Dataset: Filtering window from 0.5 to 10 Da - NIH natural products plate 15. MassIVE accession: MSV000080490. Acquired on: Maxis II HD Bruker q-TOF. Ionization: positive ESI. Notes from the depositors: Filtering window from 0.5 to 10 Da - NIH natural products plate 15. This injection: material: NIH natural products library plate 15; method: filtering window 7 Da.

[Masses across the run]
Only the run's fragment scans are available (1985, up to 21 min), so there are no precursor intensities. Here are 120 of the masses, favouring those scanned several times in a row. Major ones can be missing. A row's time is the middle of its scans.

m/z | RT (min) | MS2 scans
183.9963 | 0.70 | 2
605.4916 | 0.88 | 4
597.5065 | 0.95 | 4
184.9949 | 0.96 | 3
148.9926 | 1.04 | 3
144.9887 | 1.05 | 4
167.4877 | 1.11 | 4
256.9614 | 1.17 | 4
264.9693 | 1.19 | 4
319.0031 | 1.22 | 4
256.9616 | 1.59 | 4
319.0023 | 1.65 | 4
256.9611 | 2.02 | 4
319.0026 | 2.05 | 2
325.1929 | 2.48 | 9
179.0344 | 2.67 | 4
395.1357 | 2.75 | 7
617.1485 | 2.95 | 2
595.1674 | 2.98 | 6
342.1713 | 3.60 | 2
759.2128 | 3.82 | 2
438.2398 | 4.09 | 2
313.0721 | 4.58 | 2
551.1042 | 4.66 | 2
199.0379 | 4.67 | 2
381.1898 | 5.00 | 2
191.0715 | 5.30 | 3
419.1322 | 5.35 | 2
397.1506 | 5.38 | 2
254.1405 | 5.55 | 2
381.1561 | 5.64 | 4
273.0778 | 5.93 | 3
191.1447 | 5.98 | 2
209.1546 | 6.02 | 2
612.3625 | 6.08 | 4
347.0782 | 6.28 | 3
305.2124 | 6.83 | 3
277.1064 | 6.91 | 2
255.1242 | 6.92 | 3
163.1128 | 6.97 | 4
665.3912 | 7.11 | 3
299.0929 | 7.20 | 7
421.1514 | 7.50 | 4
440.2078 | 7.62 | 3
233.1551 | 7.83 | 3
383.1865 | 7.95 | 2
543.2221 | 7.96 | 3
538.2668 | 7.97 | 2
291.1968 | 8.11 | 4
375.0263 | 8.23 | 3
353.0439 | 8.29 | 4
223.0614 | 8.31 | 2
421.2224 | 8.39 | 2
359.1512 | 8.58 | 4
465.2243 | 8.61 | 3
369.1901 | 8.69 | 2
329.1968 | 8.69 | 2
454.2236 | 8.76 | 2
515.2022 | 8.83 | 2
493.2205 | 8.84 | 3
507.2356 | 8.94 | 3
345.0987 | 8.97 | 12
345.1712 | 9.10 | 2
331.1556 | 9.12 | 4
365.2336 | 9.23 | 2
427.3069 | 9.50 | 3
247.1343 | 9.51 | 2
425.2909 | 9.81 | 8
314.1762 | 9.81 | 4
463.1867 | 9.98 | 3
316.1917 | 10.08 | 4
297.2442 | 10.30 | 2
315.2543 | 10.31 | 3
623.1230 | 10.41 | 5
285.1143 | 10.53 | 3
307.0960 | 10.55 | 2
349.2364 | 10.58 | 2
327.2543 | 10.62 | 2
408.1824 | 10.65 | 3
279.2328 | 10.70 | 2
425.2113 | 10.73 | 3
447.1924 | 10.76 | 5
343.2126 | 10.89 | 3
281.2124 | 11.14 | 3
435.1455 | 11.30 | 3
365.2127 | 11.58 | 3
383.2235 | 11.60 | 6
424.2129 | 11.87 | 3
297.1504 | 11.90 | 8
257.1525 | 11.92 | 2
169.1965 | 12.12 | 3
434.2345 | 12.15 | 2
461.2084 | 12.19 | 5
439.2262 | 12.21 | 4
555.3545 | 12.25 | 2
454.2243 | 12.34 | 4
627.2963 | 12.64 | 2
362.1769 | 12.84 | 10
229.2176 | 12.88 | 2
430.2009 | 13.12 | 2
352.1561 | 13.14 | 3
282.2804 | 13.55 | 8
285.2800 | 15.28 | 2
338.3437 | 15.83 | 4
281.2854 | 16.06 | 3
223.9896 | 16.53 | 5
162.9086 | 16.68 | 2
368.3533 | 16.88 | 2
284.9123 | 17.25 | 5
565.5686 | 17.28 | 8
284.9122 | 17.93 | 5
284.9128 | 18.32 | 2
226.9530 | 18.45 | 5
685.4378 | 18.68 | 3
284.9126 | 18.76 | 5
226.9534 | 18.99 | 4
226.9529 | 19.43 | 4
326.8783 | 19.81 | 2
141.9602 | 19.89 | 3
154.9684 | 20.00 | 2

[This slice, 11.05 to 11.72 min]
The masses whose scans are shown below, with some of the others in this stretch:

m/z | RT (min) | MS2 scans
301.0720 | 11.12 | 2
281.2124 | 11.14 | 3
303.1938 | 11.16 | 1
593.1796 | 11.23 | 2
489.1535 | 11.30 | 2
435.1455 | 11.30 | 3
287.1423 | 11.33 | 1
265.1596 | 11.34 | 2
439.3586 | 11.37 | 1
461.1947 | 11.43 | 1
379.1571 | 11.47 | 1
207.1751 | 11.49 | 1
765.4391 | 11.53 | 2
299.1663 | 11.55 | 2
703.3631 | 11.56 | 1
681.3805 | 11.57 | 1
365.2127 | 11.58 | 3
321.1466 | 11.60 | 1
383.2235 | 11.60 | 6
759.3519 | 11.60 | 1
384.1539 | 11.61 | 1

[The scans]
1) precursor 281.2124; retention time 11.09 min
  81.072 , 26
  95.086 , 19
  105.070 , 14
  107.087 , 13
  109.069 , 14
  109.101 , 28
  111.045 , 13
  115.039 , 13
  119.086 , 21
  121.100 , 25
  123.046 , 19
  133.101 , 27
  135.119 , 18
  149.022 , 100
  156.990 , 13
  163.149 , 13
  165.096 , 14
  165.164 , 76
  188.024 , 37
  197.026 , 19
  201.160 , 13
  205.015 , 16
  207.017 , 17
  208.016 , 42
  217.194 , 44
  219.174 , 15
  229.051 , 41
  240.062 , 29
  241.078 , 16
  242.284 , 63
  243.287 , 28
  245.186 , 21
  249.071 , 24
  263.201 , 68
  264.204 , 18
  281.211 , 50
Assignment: The ion is C17H29O3+. Much of the strong signal is not assigned to this ion.

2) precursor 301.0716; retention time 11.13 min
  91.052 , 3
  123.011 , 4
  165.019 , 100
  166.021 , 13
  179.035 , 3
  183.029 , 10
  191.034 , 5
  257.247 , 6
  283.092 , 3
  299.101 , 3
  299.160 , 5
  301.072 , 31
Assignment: Best ion formula, uncertain: C16H13O6+. This scan alone may not settle the call.
Peak formulas, by exact mass:
301.072 precursor
191.034 C10H7O4+ (loss of C6H6O2)
183.029 C8H7O5+ (loss of C8H6O)
165.019 C8H5O4+ (loss of C8H8O2)

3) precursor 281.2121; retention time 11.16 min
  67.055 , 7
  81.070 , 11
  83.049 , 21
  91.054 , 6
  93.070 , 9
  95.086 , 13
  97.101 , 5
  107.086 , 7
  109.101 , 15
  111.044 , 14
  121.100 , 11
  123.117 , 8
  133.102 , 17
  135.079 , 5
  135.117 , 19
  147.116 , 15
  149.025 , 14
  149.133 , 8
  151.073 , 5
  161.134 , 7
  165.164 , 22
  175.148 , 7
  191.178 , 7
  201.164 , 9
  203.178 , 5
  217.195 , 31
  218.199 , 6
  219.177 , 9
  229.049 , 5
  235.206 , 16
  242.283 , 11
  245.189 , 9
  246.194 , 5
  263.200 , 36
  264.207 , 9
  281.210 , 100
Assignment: The ion is C17H29O3+.
Peak formulas, by exact mass:
281.210 precursor
263.200 C17H27O2+ (loss of H2O)
235.206 C16H27O+ (loss of CH2O2)
217.195 C16H25+ (loss of CH2O2 + H2O)
201.164 C15H21+
175.148 C13H19+ (loss of C4H10O3)
165.164 C12H21+ (loss of C5H8O3)
161.134 C12H17+ (loss of C5H12O3)
149.133 C11H17+ (loss of C6H12O3)
135.117 C10H15+ (loss of C7H14O3)
133.102 C10H13+ (loss of C7H16O3)
123.117 C9H15+ (loss of C8H14O3)
111.044 C6H7O2+ (loss of C11H22O)
109.101 C8H13+ (loss of C9H16O3)
107.086 C8H11+ (loss of C9H18O3)
97.101 C7H13+ (loss of C10H16O3)
95.086 C7H11+ (loss of C10H18O3)
93.070 C7H9+ (loss of C10H20O3)
91.054 C7H7+ (loss of C10H22O3)
83.049 C5H7O+ (loss of C12H22O2)
81.070 C6H9+
67.055 C5H7+

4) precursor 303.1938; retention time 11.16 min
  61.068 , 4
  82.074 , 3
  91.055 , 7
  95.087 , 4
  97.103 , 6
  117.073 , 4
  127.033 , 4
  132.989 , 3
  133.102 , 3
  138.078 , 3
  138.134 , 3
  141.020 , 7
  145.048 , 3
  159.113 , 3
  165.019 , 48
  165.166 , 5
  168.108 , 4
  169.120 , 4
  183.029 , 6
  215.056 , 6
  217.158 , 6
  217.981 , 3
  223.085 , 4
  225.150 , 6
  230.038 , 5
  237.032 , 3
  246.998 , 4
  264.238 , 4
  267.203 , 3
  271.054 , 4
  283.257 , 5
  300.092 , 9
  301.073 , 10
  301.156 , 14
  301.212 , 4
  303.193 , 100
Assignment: The ion is C17H28NaO3+. This ion alone may not settle the call.

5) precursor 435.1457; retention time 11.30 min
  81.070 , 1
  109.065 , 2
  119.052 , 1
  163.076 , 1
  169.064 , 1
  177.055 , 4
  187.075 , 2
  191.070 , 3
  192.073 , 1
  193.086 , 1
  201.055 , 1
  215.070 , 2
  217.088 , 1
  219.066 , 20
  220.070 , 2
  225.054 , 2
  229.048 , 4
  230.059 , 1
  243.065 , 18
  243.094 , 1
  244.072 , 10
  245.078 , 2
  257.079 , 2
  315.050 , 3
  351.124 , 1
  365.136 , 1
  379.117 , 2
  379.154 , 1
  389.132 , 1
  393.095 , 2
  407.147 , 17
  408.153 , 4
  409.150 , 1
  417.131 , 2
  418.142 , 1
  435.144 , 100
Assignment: Best ion formula, uncertain: C25H23O7+.
Peak formulas, by exact mass:
435.144 precursor
407.147 C24H23O6+ (loss of CO)
379.154 C23H23O5+ (loss of C2O2)
379.117 C22H19O6+ (loss of C3H4O)
315.050 C16H11O7+ (loss of C9H12)
243.065 C14H11O4+ (loss of C11H12O3)
225.054 C14H9O3+
219.066 C12H11O4+
215.070 C13H11O3+
201.055 C12H9O3+
191.070 C11H11O3+
187.075 C12H11O2+
177.055 C10H9O3+
163.076 C10H11O2+
109.065 C7H9O+
81.070 C6H9+

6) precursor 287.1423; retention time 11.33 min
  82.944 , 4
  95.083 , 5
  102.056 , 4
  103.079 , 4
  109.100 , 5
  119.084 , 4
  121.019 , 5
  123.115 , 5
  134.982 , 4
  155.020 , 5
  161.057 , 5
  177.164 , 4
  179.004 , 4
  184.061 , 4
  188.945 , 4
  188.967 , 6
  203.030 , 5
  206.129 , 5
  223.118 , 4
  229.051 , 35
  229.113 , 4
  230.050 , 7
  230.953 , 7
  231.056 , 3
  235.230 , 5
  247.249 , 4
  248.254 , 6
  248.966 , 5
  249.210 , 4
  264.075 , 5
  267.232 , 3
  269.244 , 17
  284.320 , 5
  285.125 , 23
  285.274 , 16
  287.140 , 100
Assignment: The ion is C19H20NaO+. This ion alone may not settle the call.

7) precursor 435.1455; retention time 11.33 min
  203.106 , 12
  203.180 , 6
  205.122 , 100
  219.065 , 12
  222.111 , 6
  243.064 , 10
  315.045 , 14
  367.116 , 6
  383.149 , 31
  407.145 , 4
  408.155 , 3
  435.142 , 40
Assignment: Best ion formula, uncertain: C25H23O7+. This scan alone may not settle the call.
Peak formulas, by exact mass:
435.142 precursor
367.116 C21H19O6+ (loss of C4H4O)
219.065 C12H11O4+
205.122 C13H17O2+
203.106 C13H15O2+

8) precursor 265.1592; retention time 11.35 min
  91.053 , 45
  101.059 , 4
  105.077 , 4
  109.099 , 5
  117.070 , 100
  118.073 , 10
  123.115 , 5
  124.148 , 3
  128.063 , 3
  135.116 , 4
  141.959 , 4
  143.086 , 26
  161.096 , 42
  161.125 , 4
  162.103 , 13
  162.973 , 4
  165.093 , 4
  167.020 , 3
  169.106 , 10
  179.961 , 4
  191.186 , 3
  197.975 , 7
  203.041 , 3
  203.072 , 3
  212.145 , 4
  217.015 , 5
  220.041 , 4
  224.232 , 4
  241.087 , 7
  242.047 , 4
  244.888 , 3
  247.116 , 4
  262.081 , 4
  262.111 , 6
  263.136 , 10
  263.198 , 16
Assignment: C19H21O+; most likely C19H20O as [M+H]+. No structure assigned.
Peak formulas, by exact mass:
161.096 C11H13O+ (loss of C8H8)
143.086 C11H11+ (loss of C8H10O)
117.070 C9H9+ (loss of C10H12O)

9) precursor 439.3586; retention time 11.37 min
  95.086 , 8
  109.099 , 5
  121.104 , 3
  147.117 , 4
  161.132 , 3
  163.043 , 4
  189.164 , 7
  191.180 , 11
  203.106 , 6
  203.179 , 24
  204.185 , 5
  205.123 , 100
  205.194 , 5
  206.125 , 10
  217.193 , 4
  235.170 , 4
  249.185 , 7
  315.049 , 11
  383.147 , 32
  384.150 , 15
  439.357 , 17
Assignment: Best ion formula, uncertain: C30H47O2+.
Structure candidates for C30H48O3 [M+H-H2O]+, most likely first:
Ursolic acid, CC1CCC2(C(=O)O)CCC3(C)C(=CCC4C5(C)CCC(O)C(C)(C)C5CCC43C)C2C1C (11%)
Oleanolic acid, CC1(C)CCC2(C(=O)O)CCC3(C)C(=CCC4C5(C)CCC(O)C(C)(C)C5CCC43C)C2C1 (6%)
Katonic acid, CC1(C(=O)O)CCC2(C)CCC3(C)C(=CCC4C5(C)CCC(O)C(C)(C)C5CCC43C)C2C1 (6%)
Oleanolic Acid (Caryophyllin), CC1(C)CC(C(=O)O)C2CCC3(C)C(=CCC4C5(C)CCC(O)C(C)(C)C5CCC43C)C2C1 (5%)
Maprounic acid b805169k075, CC1CCC2(C)CCC3(C)C(=CCC4C5(C)CCC(O)C(C)(C)C5CCC43C)C2C1C(=O)O (4%)
none of these (68%)
Peak formulas, by exact mass:
439.357 precursor
249.185 C16H25O2+ (loss of C14H22)
235.170 C15H23O2+
205.194 C15H25+
205.123 C13H17O2+
203.179 C15H23+
203.106 C13H15O2+
191.180 C14H23+
189.164 C14H21+
147.117 C11H15+
95.086 C7H11+

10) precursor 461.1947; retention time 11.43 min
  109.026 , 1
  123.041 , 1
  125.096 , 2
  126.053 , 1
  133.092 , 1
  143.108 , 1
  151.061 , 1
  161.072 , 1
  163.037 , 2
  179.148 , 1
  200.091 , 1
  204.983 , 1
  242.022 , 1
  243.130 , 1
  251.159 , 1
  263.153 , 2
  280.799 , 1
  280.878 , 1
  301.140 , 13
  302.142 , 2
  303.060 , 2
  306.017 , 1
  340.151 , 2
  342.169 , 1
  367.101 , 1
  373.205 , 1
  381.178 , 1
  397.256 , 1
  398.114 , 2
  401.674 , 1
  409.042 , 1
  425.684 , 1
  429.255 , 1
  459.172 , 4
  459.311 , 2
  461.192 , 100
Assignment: Best ion formula, uncertain: C26H30NaO6+. This scan alone may not settle the call.
Structure candidates for C26H30O6 [M+Na]+, most likely first:
Tomentosanol A, C=CC(C)(C)c1cc(C2COc3cc(O)c(CC=C(C)C)c(O)c3C2=O)c(OC)cc1O (16%)
none of these (84%)
Peak formulas, by exact mass:
461.192 precursor
301.140 C16H22NaO4+ (loss of C10H8O2)
163.037 C7H8NaO3+
151.061 C5H11O5+
143.108 C8H15O2+
125.096 C8H13O+
109.026 C4H6NaO2+

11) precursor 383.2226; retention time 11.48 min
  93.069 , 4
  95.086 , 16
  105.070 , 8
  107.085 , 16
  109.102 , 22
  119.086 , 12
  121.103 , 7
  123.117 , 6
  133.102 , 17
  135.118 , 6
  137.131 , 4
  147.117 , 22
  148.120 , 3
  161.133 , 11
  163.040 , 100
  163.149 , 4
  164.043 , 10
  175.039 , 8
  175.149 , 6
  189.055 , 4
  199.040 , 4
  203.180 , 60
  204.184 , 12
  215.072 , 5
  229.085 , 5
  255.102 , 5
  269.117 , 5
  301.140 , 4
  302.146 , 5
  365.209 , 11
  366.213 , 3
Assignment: Putatively 7-[(6-hydroxy-5,5,8a-trimethyl-2-methylidene-3,4,4a,6,7,8-hexahydro-1H-naphthalen-1-yl)methoxy]chromen-2-one (C24H30O4, [M+H]+): C=C1CCC2C(C)(C)C(O)CCC2(C)C1COc1ccc2ccc(=O)oc2c1 The isomer 7-[(6-hydroxy-2,5,5,8a-tetramethyl-1,4,4a,6,7,8-hexahydronaphthalen-1-yl)methoxy]chromen-2-one (CC1=CCC2C(C)(C)C(O)CCC2(C)C1COc1ccc2ccc(=O)oc2c1) fits about as well. Class: Phenylpropanoids and polyketides / Coumarins and derivatives.
Peak formulas, by exact mass:
269.117 C17H17O3+ (loss of C7H14O)
255.102 C16H15O3+ (loss of C8H16O)
215.072 C13H11O3+ (loss of C11H20O)
203.180 C15H23+ (loss of C9H8O4)
199.040 C12H7O3+ (loss of C12H24O)
189.055 C11H9O3+ (loss of C13H22O)
175.149 C13H19+
175.039 C10H7O3+
163.149 C12H19+
163.040 C9H7O3+
161.133 C12H17+
147.117 C11H15+
133.102 C10H13+
123.117 C9H15+
119.086 C9H11+
109.102 C8H13+
107.085 C8H11+
105.070 C8H9+
95.086 C7H11+

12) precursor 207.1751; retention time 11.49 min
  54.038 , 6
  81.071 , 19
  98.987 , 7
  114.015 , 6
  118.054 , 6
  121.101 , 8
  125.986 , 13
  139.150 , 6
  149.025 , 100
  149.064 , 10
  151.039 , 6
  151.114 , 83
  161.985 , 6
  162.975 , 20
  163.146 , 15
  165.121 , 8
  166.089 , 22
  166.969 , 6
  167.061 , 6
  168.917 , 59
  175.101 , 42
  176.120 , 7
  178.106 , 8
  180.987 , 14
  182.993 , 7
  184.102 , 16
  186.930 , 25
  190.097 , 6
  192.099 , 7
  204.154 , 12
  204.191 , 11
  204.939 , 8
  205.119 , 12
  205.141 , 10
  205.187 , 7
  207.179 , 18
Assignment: Best ion formula, uncertain: C14H23O+. Much of the strong signal is not assigned to this ion.

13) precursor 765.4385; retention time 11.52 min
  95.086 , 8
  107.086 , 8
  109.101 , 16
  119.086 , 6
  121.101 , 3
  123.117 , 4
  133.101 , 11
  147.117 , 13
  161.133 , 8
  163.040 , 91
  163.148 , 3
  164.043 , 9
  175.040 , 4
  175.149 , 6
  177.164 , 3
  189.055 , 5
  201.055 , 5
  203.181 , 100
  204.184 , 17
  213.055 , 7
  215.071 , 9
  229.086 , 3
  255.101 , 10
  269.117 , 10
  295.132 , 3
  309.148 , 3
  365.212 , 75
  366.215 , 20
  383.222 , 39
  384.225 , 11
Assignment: Appears at about the same time as scan 11, and together they fit one molecule, C24H30O4, as [M+H]+ there and [2M+H]+ here. So this ion is probably C48H61O8+.
Peak formulas, by exact mass:
383.222 C24H31O4+
365.212 C24H29O3+
269.117 C17H17O3+
255.101 C16H15O3+
215.071 C13H11O3+
213.055 C13H9O3+
203.181 C15H23+
201.055 C12H9O3+
189.055 C11H9O3+
175.149 C13H19+
175.040 C10H7O3+
163.040 C9H7O3+
161.133 C12H17+
147.117 C11H15+
133.101 C10H13+
119.086 C9H11+
109.101 C8H13+
107.086 C8H11+
95.086 C7H11+

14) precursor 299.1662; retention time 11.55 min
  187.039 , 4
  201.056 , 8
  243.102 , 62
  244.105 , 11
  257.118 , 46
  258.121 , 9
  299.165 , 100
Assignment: The ion is C19H23O3+. Class: Coumarins and derivatives.
Peak formulas, by exact mass:
299.165 precursor
257.118 C16H17O3+ (loss of C3H6)
243.102 C15H15O3+ (loss of C4H8)
201.056 C12H9O3+ (loss of C7H14)
187.039 C11H7O3+ (loss of C8H16)

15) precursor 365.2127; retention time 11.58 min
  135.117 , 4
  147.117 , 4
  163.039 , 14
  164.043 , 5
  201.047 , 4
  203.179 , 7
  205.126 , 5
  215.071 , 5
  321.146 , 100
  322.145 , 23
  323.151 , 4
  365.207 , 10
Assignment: Comes out with scan 11, and together they fit one molecule, C24H30O4, as [M+H]+ there and [M+H-H2O]+ here. That would make the ion C24H29O3+.

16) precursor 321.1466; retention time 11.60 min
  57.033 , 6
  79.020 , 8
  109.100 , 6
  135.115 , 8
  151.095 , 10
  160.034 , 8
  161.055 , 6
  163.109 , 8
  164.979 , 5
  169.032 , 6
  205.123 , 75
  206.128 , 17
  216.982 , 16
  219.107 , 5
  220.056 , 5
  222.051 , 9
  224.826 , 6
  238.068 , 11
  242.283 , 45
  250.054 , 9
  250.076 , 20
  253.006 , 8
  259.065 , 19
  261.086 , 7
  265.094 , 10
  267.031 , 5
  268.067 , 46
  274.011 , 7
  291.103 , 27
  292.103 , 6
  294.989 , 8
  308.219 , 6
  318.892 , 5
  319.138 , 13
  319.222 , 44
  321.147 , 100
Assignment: The ion is C19H22NaO3+. This ion alone may not settle the call. Much of the strong signal is not assigned to this ion.

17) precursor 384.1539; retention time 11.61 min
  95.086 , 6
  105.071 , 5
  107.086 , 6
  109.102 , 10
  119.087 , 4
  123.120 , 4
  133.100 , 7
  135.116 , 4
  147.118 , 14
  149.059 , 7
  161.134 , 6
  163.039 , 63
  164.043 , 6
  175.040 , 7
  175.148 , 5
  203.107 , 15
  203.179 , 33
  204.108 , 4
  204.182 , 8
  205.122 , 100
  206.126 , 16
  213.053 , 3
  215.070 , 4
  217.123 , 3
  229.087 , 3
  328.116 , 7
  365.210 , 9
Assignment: Low-mass fragments fit 147.118 C11H15+, 109.102 C8H13+, 107.086 C8H11+, 95.086 C7H11+.

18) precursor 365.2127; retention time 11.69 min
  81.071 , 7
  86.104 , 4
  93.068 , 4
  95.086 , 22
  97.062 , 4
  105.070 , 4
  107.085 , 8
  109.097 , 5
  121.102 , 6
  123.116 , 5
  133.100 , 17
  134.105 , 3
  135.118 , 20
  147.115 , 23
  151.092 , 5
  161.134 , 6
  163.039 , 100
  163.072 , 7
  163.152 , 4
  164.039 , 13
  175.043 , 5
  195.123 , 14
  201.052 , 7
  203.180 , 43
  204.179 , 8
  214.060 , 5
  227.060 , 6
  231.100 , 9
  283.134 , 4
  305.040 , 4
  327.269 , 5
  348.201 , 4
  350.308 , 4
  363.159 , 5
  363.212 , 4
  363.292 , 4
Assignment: This mass peaks at the same time as that of scan 11, and together they fit one molecule, C24H30O4, as [M+H]+ there and [M+H-H2O]+ here. So this ion is probably C24H29O3+.
Structure candidates for C24H30O4 [M+H-H2O]+, most likely first:
C=C1CCC2C(C)(C)C(O)CCC2(C)C1COc1ccc2ccc(=O)oc2c1 (6%)
Farnesiferol B, C=C1CCC(O)C(C)(C)C1CCC(C)=CCOc1ccc2ccc(=O)oc2c1 (5%)
none of these (89%)
Peak formulas, by exact mass:
203.180 C15H23+ (loss of C9H6O3)
163.039 C9H7O3+
161.134 C12H17+
135.118 C10H15+
121.102 C9H13+
107.085 C8H11+
105.070 C8H9+
95.086 C7H11+
81.071 C6H9+

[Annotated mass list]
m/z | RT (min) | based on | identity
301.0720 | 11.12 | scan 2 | tentatively C16H13O6+
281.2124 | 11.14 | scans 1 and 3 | probably C17H29O3+ (the spectrum may be mixed)
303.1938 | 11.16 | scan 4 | probably C17H28NaO3+
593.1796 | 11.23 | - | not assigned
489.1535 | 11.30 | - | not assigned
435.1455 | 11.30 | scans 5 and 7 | tentatively C25H23O7+
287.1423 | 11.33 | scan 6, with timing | probably [M+Na]+ of the molecule that gives 265.1596 (C19H20O)
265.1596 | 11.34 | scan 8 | probably C19H20O [M+H]+
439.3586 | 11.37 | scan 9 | tentatively C30H47O2+
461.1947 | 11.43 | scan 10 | tentatively C26H30NaO6+
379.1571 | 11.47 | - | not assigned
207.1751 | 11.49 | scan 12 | tentatively C14H23O+ (the spectrum may be mixed)
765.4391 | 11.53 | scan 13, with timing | probably [2M+H]+ of the molecule that gives 383.2235 (C24H30O4)
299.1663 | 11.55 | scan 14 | C19H23O3+
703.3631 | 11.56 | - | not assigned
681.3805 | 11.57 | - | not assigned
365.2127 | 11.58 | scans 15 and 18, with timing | probably [M+H-H2O]+ of the molecule that gives 383.2235 (C24H30O4)
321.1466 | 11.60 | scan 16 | probably C19H22NaO3+ (the spectrum may be mixed)
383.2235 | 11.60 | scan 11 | putatively 7-[(6-hydroxy-5,5,8a-trimethyl-2-methylidene-3,4,4a,6,7,8-hexahydro-1H-naphthalen-1-yl)methoxy]chromen-2-one or an isomer, C24H30O4 [M+H]+
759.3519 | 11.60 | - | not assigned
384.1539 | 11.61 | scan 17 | not assigned

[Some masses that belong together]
- At 11.34 min, 2 masses probably come from one molecule, C19H20O: 265.1596 [M+H]+ and 287.1423 [M+Na]+.
- At 11.60 min, 3 masses probably come from one molecule, putatively 7-[(6-hydroxy-5,5,8a-trimethyl-2-methylidene-3,4,4a,6,7,8-hexahydro-1H-naphthalen-1-yl)methoxy]chromen-2-one or an isomer (C24H30O4): 383.2235 [M+H]+, 365.2127 [M+H-H2O]+ and 765.4391 [2M+H]+.